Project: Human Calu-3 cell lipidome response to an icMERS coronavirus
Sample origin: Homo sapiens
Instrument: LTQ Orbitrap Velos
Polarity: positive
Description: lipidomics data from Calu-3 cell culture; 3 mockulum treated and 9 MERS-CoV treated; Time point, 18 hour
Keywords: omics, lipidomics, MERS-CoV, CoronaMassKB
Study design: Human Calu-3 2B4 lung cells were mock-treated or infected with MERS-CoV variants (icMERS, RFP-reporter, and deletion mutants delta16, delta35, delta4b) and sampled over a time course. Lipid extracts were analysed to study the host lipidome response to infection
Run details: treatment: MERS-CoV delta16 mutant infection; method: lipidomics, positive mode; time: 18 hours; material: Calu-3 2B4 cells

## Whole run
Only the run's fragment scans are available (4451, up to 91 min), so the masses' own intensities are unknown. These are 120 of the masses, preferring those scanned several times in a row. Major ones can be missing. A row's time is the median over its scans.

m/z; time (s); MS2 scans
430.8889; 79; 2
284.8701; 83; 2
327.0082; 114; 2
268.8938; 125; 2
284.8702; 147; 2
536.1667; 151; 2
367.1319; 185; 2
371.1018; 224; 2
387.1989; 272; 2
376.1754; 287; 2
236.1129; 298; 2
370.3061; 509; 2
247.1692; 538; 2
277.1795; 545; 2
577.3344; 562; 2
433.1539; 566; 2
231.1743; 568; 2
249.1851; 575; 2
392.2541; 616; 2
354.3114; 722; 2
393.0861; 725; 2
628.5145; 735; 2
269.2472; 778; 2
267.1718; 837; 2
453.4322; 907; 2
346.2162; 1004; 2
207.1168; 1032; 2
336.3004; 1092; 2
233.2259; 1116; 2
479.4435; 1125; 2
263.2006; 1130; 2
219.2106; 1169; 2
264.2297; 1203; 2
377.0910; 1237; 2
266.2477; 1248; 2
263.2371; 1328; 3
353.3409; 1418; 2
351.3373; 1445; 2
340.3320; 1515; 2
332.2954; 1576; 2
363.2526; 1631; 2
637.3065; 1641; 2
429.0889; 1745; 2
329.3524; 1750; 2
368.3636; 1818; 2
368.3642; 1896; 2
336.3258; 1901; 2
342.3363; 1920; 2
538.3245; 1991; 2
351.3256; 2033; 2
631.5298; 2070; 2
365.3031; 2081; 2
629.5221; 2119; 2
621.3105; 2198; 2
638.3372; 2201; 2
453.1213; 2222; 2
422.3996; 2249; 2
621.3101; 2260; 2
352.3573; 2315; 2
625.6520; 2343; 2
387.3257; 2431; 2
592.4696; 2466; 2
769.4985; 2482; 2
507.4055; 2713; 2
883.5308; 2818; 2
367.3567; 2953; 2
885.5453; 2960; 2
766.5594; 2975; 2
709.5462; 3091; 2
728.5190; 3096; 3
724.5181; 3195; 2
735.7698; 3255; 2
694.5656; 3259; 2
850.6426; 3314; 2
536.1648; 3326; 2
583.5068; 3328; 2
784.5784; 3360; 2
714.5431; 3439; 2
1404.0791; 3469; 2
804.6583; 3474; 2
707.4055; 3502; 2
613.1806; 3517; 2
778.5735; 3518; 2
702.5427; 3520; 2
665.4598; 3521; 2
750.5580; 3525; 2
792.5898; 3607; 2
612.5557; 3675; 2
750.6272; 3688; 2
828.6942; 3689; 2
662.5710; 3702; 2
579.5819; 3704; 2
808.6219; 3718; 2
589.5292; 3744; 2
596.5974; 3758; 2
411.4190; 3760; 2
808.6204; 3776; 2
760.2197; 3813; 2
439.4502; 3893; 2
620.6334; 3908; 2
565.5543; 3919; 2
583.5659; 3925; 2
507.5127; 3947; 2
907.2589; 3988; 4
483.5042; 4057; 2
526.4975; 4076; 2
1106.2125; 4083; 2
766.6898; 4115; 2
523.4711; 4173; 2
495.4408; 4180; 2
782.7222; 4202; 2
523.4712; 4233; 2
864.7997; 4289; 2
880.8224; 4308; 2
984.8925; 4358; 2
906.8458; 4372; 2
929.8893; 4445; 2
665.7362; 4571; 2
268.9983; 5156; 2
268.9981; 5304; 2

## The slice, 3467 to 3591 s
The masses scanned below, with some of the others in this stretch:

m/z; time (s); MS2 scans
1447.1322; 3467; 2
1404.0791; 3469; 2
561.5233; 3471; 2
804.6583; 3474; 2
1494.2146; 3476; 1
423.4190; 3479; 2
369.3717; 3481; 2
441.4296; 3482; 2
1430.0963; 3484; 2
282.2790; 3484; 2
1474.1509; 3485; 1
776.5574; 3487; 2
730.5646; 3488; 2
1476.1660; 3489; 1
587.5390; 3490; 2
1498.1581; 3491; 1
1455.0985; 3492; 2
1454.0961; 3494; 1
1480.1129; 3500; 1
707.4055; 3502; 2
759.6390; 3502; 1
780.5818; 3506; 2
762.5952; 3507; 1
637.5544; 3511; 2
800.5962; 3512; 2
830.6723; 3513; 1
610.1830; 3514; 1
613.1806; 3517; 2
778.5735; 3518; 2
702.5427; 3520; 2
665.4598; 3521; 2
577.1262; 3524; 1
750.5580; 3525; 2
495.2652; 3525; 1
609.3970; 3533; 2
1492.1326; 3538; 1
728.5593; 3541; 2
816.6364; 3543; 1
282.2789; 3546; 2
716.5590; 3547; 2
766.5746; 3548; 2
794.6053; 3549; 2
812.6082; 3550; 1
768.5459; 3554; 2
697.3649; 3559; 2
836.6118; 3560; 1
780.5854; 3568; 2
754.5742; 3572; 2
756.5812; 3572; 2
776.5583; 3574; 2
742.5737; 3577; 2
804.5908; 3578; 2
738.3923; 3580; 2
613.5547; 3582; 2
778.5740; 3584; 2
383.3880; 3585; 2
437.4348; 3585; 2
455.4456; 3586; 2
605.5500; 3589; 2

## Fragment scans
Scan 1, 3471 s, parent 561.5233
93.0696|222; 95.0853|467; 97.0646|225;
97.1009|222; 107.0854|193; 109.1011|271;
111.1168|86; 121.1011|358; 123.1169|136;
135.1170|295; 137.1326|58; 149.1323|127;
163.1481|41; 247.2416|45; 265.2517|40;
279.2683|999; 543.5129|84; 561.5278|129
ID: Best ion formula, uncertain: C37H69O3+. (p = 0.87).
Peaks: 561.5278 = C37H69O3+ precursor; 543.5129 = C37H67O2+ loss of H2O; 279.2683 = C19H35O+; 265.2517 = C18H33O+; 247.2416 = C18H31+; 163.1481 = C12H19+; 149.1323 = C11H17+; 137.1326 = C10H17+; 135.1170 = C10H15+; 123.1169 = C9H15+; 121.1011 = C9H13+; 111.1168 = C8H15+; 109.1011 = C8H13+; 107.0854 = C8H11+; 97.1009 = C7H13+; 97.0646 = C6H9O+; 95.0853 = C7H11+; 93.0696 = C7H9+

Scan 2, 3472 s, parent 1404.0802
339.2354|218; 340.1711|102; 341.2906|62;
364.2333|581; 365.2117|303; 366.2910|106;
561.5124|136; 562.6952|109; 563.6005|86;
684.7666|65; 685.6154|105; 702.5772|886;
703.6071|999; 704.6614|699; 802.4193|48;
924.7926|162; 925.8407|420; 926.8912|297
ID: Best ion formula, uncertain: C78H153N2O14P2+. Another ion of the same compound would help confirm this. Much of the strong signal is not assigned to this ion.

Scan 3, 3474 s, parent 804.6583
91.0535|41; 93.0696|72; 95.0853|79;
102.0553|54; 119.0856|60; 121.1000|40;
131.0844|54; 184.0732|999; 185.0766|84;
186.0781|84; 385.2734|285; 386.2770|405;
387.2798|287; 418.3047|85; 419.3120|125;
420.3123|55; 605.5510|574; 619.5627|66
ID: Low-mass fragments fit 119.0856 C9H11+, 102.0553 C4H8NO2+, 95.0853 C7H11+, 93.0696 C7H9+.

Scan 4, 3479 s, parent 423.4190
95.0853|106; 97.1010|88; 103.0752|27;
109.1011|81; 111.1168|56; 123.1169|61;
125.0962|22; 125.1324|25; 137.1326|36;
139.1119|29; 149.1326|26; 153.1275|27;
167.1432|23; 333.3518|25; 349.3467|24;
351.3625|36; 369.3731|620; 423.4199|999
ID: Formula candidates: C28H55O2+, score 0.90. If C28H55O2+: assigned ions: 369.3731 C24H49O2+, 351.3625 C24H47O+, 333.3518 C24H45+, 153.1275 C10H17O+, 149.1326 C11H17+, 139.1119 C9H15O+, 137.1326 C10H17+, 125.1324 C9H17+, 123.1169 C9H15+, 111.1168 C8H15+, 109.1011 C8H13+, 103.0752 C5H11O2+, 97.1010 C7H13+, 95.0853 C7H11+.

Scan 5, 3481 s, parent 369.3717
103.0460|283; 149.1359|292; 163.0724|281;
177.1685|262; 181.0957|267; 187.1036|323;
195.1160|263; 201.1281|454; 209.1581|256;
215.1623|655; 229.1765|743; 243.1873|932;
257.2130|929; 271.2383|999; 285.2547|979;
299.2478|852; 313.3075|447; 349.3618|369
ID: Best ion formula, uncertain: C24H49O2+. A better scan would help confirm this. Much of the strong signal is not assigned to this ion.

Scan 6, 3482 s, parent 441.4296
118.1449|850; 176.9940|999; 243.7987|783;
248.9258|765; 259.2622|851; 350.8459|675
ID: Best ion formula, uncertain: C28H57O3+. Another ion of the same compound would help confirm this.

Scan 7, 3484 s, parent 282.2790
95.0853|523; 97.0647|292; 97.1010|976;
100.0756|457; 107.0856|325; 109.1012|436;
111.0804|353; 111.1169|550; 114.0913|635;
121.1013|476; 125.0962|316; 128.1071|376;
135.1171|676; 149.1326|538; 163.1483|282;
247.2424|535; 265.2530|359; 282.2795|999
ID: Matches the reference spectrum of FA 18:1 amide: C18H35NO, ion [M+H]+.
Peaks: 282.2795 = C18H36NO+ precursor; 265.2530 = C18H33O+ loss of NH3; 247.2424 = C18H31+ loss of H2O + NH3; 149.1326 = C11H17+; 135.1171 = C10H15+; 128.1071 = C7H14NO+; 125.0962 = C8H13O+; 121.1013 = C9H13+; 114.0913 = C6H12NO+; 111.1169 = C8H15+; 111.0804 = C7H11O+; 109.1012 = C8H13+; 107.0856 = C8H11+; 100.0756 = C5H10NO+; 97.1010 = C7H13+; 97.0647 = C6H9O+; 95.0853 = C7H11+

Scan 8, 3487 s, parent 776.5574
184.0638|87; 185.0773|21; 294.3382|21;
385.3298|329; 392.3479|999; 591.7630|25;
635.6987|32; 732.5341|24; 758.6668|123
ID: Composition C45H79NO7P+; not identified further. A better scan would help confirm this.

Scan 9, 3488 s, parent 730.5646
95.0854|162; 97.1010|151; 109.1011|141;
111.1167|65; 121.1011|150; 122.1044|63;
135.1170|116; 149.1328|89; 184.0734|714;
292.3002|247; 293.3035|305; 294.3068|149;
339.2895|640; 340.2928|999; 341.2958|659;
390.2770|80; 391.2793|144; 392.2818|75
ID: Best ion formula, uncertain: C41H79NO7P+. What was isolated is the M+2 isotope of that ion. (p = 0.51)

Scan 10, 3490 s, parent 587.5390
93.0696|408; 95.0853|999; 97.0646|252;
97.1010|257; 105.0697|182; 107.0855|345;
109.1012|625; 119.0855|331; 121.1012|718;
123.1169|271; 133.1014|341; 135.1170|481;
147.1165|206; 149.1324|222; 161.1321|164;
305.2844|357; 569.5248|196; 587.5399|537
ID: Best ion formula, uncertain: C39H71O3+. (p = 0.71).
Peaks: 587.5399 = C39H71O3+ precursor; 305.2844 = C21H37O+; 161.1321 = C12H17+; 149.1324 = C11H17+; 147.1165 = C11H15+; 135.1170 = C10H15+; 133.1014 = C10H13+; 123.1169 = C9H15+; 121.1012 = C9H13+; 119.0855 = C9H11+; 109.1012 = C8H13+; 107.0855 = C8H11+; 105.0697 = C8H9+; 97.1010 = C7H13+; 97.0646 = C6H9O+; 95.0853 = C7H11+; 93.0696 = C7H9+

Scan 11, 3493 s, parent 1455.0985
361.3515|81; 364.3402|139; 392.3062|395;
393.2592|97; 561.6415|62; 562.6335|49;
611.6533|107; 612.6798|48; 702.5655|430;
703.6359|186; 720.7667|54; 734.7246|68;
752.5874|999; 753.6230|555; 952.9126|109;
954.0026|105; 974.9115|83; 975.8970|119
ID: Best ion formula, uncertain: C79H158NO17P2+. Much of the strong signal is not assigned to this ion.

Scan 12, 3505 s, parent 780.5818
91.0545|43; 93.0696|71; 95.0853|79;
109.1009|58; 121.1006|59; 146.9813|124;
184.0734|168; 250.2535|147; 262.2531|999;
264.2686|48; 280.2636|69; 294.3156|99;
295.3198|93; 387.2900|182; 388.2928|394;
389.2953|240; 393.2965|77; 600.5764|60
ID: Best ion formula, uncertain: C45H81NO7P+. What was isolated is the M+2 isotope of that ion. (p = 0.67)

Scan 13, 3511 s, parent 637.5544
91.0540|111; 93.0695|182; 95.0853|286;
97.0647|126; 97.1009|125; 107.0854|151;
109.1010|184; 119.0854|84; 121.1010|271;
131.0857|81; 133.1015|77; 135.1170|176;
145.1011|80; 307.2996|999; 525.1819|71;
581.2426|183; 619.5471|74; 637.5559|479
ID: Best ion formula, uncertain: C43H73O3+.
Peaks: 637.5559 = C43H73O3+ precursor; 619.5471 = C43H71O2+ loss of H2O; 307.2996 = C21H39O+; 145.1011 = C11H13+; 135.1170 = C10H15+; 133.1015 = C10H13+; 131.0857 = C10H11+; 121.1010 = C9H13+; 119.0854 = C9H11+; 109.1010 = C8H13+; 107.0854 = C8H11+; 97.1009 = C7H13+; 97.0647 = C6H9O+; 95.0853 = C7H11+; 93.0695 = C7H9+; 91.0540 = C7H7+

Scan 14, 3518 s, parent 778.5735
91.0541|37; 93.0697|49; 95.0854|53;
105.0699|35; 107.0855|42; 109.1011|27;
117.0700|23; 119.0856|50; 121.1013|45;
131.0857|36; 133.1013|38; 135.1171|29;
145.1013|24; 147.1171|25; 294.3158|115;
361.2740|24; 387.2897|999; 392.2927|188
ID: Composition C45H81NO7P+; not identified further. (p = 1.00).
Peaks: 392.2927 = C20H43NO4P+; 387.2897 = C25H39O3+; 294.3158 = C20H40N+; 121.1013 = C9H13+; 119.0856 = C9H11+; 107.0855 = C8H11+; 95.0854 = C7H11+; 93.0697 = C7H9+

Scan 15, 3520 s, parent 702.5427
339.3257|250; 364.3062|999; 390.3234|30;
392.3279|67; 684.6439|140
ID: Best ion formula, uncertain: C39H77NO7P+.

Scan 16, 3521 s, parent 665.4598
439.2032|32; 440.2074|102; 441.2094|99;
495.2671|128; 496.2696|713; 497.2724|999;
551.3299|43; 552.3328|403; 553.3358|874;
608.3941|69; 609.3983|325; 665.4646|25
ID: Composition C42H64O4P+; not identified further. What was isolated is the M+2 isotope of that ion.

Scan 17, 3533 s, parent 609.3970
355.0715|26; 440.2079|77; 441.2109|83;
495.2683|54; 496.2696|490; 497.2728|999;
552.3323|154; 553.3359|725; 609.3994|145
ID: Best ion formula, uncertain: C38H56O4P+. What was isolated is the M+2 isotope of that ion.

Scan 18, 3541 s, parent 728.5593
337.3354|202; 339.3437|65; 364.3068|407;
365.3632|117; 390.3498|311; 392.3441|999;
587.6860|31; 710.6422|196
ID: Best ion formula, uncertain: C41H79NO7P+. A better scan would help confirm this. (p = 0.77)

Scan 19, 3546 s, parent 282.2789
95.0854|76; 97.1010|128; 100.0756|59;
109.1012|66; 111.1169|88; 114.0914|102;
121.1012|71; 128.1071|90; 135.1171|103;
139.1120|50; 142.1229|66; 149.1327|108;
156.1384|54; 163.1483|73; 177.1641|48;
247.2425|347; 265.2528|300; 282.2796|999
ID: FA 18:1 amide, C18H35NO, [M+H]+ (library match). The chain is known only by its carbons and double bonds.
Peaks: 282.2796 = C18H36NO+ precursor; 265.2528 = C18H33O+ loss of NH3; 247.2425 = C18H31+ loss of H2O + NH3; 156.1384 = C9H18NO+; 149.1327 = C11H17+; 142.1229 = C8H16NO+; 139.1120 = C9H15O+; 135.1171 = C10H15+; 128.1071 = C7H14NO+; 121.1012 = C9H13+; 114.0914 = C6H12NO+; 111.1169 = C8H15+; 109.1012 = C8H13+; 100.0756 = C5H10NO+; 97.1010 = C7H13+; 95.0854 = C7H11+

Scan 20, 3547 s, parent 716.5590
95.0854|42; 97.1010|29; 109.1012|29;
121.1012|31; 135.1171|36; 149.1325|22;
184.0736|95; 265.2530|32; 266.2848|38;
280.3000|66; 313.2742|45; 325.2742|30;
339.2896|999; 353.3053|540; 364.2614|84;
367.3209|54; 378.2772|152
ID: Ion C40H79NO7P+, likely [M+H]+ of C40H78NO7P; structure open. (p = 1.00).
Peaks: 378.2772 = C19H41NO4P+; 367.3209 = C23H43O3+; 364.2614 = C18H39NO4P+; 353.3053 = C22H41O3+; 339.2896 = C21H39O3+; 313.2742 = C19H37O3+; 280.3000 = C19H38N+; 184.0736 = C5H15NO4P+; 95.0854 = C7H11+

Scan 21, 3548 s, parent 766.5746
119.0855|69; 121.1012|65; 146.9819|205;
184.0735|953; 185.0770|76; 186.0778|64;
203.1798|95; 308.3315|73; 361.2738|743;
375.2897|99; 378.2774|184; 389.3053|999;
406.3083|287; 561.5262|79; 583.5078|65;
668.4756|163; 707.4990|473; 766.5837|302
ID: Composition C44H81NO7P+; not identified further. (p = 1.00). Likely class: Glycerophospholipids.
Peaks: 766.5837 = C44H81NO7P+ precursor; 707.4990 = C41H72O7P+ loss of C3H9N; 668.4756 = C38H69O7P+•; 583.5078 = C39H67O3+; 561.5262 = C37H69O3+; 406.3083 = C21H45NO4P+; 389.3053 = C25H41O3+; 378.2774 = C19H41NO4P+; 375.2897 = C24H39O3+; 361.2738 = C23H37O3+; 308.3315 = C21H42N+; 203.1798 = C15H23+; 184.0735 = C5H15NO4P+; 121.1012 = C9H13+; 119.0855 = C9H11+

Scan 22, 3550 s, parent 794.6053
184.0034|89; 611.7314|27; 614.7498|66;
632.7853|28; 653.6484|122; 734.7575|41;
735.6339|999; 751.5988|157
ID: Best ion formula, uncertain: C46H85NO7P+.

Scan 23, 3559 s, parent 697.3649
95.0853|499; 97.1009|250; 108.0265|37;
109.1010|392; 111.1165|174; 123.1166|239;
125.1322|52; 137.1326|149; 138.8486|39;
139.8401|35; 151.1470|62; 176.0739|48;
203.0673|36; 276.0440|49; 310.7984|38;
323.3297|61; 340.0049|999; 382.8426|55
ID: Low-mass fragments fit 137.1326 C10H17+, 125.1322 C9H17+, 123.1166 C9H15+, 111.1165 C8H15+, 109.1010 C8H13+, 97.1009 C7H13+, 95.0853 C7H11+.

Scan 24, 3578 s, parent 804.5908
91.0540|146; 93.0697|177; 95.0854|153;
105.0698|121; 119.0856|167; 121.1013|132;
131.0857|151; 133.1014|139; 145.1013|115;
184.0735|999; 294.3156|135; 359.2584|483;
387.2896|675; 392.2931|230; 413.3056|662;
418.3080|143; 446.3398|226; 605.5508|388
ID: Composition C47H83NO7P+; not identified further. (p = 0.94).
Peaks: 605.5508 = C39H73O4+; 446.3398 = C24H49NO4P+; 418.3080 = C22H45NO4P+; 413.3056 = C27H41O3+; 387.2896 = C25H39O3+; 359.2584 = C23H35O3+; 294.3156 = C20H40N+; 184.0735 = C5H15NO4P+; 145.1013 = C11H13+; 133.1014 = C10H13+; 131.0857 = C10H11+; 121.1013 = C9H13+; 119.0856 = C9H11+; 105.0698 = C8H9+; 95.0854 = C7H11+; 93.0697 = C7H9+; 91.0540 = C7H7+

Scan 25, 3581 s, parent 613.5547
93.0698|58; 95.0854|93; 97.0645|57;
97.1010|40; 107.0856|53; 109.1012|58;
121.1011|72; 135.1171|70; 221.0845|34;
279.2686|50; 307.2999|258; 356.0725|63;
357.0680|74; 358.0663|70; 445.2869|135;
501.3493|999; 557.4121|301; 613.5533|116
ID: Low-mass fragments fit 135.1171 C10H15+, 121.1011 C9H13+, 109.1012 C8H13+, 107.0856 C8H11+, 95.0854 C7H11+, 93.0698 C7H9+.

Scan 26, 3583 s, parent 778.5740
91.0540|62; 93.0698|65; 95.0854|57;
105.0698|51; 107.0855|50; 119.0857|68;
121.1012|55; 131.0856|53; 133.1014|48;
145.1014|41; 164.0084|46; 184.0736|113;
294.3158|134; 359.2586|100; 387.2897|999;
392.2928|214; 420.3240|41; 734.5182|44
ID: Composition C45H81NO7P+; not identified further. (p = 1.00). Likely class: Glycerophospholipids.
Peaks: 420.3240 = C22H47NO4P+; 392.2928 = C20H43NO4P+; 387.2897 = C25H39O3+; 359.2586 = C23H35O3+; 294.3158 = C20H40N+; 184.0736 = C5H15NO4P+; 145.1014 = C11H13+; 133.1014 = C10H13+; 131.0856 = C10H11+; 121.1012 = C9H13+; 119.0857 = C9H11+; 107.0855 = C8H11+; 105.0698 = C8H9+; 95.0854 = C7H11+; 93.0698 = C7H9+; 91.0540 = C7H7+

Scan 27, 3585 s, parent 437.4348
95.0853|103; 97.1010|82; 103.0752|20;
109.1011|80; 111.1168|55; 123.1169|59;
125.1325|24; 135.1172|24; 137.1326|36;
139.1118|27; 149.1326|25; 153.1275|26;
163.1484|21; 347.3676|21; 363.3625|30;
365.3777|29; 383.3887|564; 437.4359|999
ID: Formula only (level 4): ion C29H57O2+; adduct uncertain.
Peaks: 437.4359 = C29H57O2+ precursor; 383.3887 = C25H51O2+ loss of C4H6; 365.3777 = C25H49O+ loss of C4H8O; 363.3625 = C25H47O+ loss of C4H10O; 153.1275 = C10H17O+; 149.1326 = C11H17+; 139.1118 = C9H15O+; 137.1326 = C10H17+; 135.1172 = C10H15+; 125.1325 = C9H17+; 123.1169 = C9H15+; 111.1168 = C8H15+; 109.1011 = C8H13+; 97.1010 = C7H13+; 95.0853 = C7H11+

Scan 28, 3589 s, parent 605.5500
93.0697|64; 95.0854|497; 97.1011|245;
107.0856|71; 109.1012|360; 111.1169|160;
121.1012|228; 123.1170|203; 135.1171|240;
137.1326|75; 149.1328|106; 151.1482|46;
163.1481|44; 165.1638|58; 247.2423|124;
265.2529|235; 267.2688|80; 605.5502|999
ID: Ion C39H73O4+, likely [M+H-H2O]+ of C39H74O5; structure open. (p = 0.95). Likely class: Glycerolipids.
Peaks: 605.5502 = C39H73O4+ precursor; 267.2688 = C18H35O+; 265.2529 = C18H33O+; 247.2423 = C18H31+; 165.1638 = C12H21+; 163.1481 = C12H19+; 151.1482 = C11H19+; 149.1328 = C11H17+; 137.1326 = C10H17+; 135.1171 = C10H15+; 123.1170 = C9H15+; 121.1012 = C9H13+; 111.1169 = C8H15+; 109.1012 = C8H13+; 107.0856 = C8H11+; 97.1011 = C7H13+; 95.0854 = C7H11+; 93.0697 = C7H9+

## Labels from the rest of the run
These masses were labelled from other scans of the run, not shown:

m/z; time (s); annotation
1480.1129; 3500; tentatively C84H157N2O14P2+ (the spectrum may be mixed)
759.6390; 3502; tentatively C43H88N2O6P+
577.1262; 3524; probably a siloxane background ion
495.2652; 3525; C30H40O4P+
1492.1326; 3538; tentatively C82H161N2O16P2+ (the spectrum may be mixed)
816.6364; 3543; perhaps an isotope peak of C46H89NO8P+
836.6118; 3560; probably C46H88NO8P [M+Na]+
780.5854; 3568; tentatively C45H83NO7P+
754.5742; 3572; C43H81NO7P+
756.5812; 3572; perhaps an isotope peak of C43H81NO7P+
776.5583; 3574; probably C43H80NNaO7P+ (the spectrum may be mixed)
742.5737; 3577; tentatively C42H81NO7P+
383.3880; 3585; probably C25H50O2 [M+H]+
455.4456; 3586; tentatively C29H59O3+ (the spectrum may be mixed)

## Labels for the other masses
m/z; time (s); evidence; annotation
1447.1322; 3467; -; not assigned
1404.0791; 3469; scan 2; tentatively C78H153N2O14P2+ (the spectrum may be mixed)
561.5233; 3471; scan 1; tentatively C37H69O3+
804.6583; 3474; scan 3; not assigned
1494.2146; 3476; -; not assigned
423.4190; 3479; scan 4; not assigned
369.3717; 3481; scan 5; tentatively C24H49O2+ (the spectrum may be mixed)
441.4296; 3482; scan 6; tentatively C28H57O3+
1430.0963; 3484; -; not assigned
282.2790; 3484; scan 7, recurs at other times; putatively FA 18:1 amide, C18H35NO [M+H]+, usually a lab contaminant (perhaps background, or a peak's tail)
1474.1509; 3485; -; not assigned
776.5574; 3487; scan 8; probably C45H79NO7P+
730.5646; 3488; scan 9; perhaps an isotope peak of C41H79NO7P+
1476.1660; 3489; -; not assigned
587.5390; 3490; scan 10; tentatively C39H71O3+
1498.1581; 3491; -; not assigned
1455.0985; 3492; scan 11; tentatively C79H158NO17P2+ (the spectrum may be mixed)
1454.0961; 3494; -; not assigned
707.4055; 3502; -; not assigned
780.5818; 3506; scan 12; perhaps an isotope peak of C45H81NO7P+
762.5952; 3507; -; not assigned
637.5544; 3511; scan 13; tentatively C43H73O3+
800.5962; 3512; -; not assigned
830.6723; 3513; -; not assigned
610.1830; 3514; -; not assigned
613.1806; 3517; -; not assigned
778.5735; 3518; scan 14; C45H81NO7P+
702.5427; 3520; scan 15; tentatively C39H77NO7P+
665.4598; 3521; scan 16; perhaps an isotope peak of C42H64O4P+
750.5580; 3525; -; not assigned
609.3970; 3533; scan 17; perhaps an isotope peak of C38H56O4P+
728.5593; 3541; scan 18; tentatively C41H79NO7P+
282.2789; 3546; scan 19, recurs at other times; putatively FA 18:1 amide, C18H35NO [M+H]+, usually a lab contaminant (perhaps background, or a peak's tail)
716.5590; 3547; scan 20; probably C40H78NO7P [M+H]+
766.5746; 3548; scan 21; C44H81NO7P+
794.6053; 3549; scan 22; tentatively C46H85NO7P+
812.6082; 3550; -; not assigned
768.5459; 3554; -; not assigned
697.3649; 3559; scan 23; not assigned
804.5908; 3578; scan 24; C47H83NO7P+
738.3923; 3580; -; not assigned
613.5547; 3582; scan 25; not assigned
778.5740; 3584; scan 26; C45H81NO7P+
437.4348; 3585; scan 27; C29H57O2+
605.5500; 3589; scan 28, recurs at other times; probably C39H74O5 [M+H-H2O]+ (perhaps background, or a peak's tail)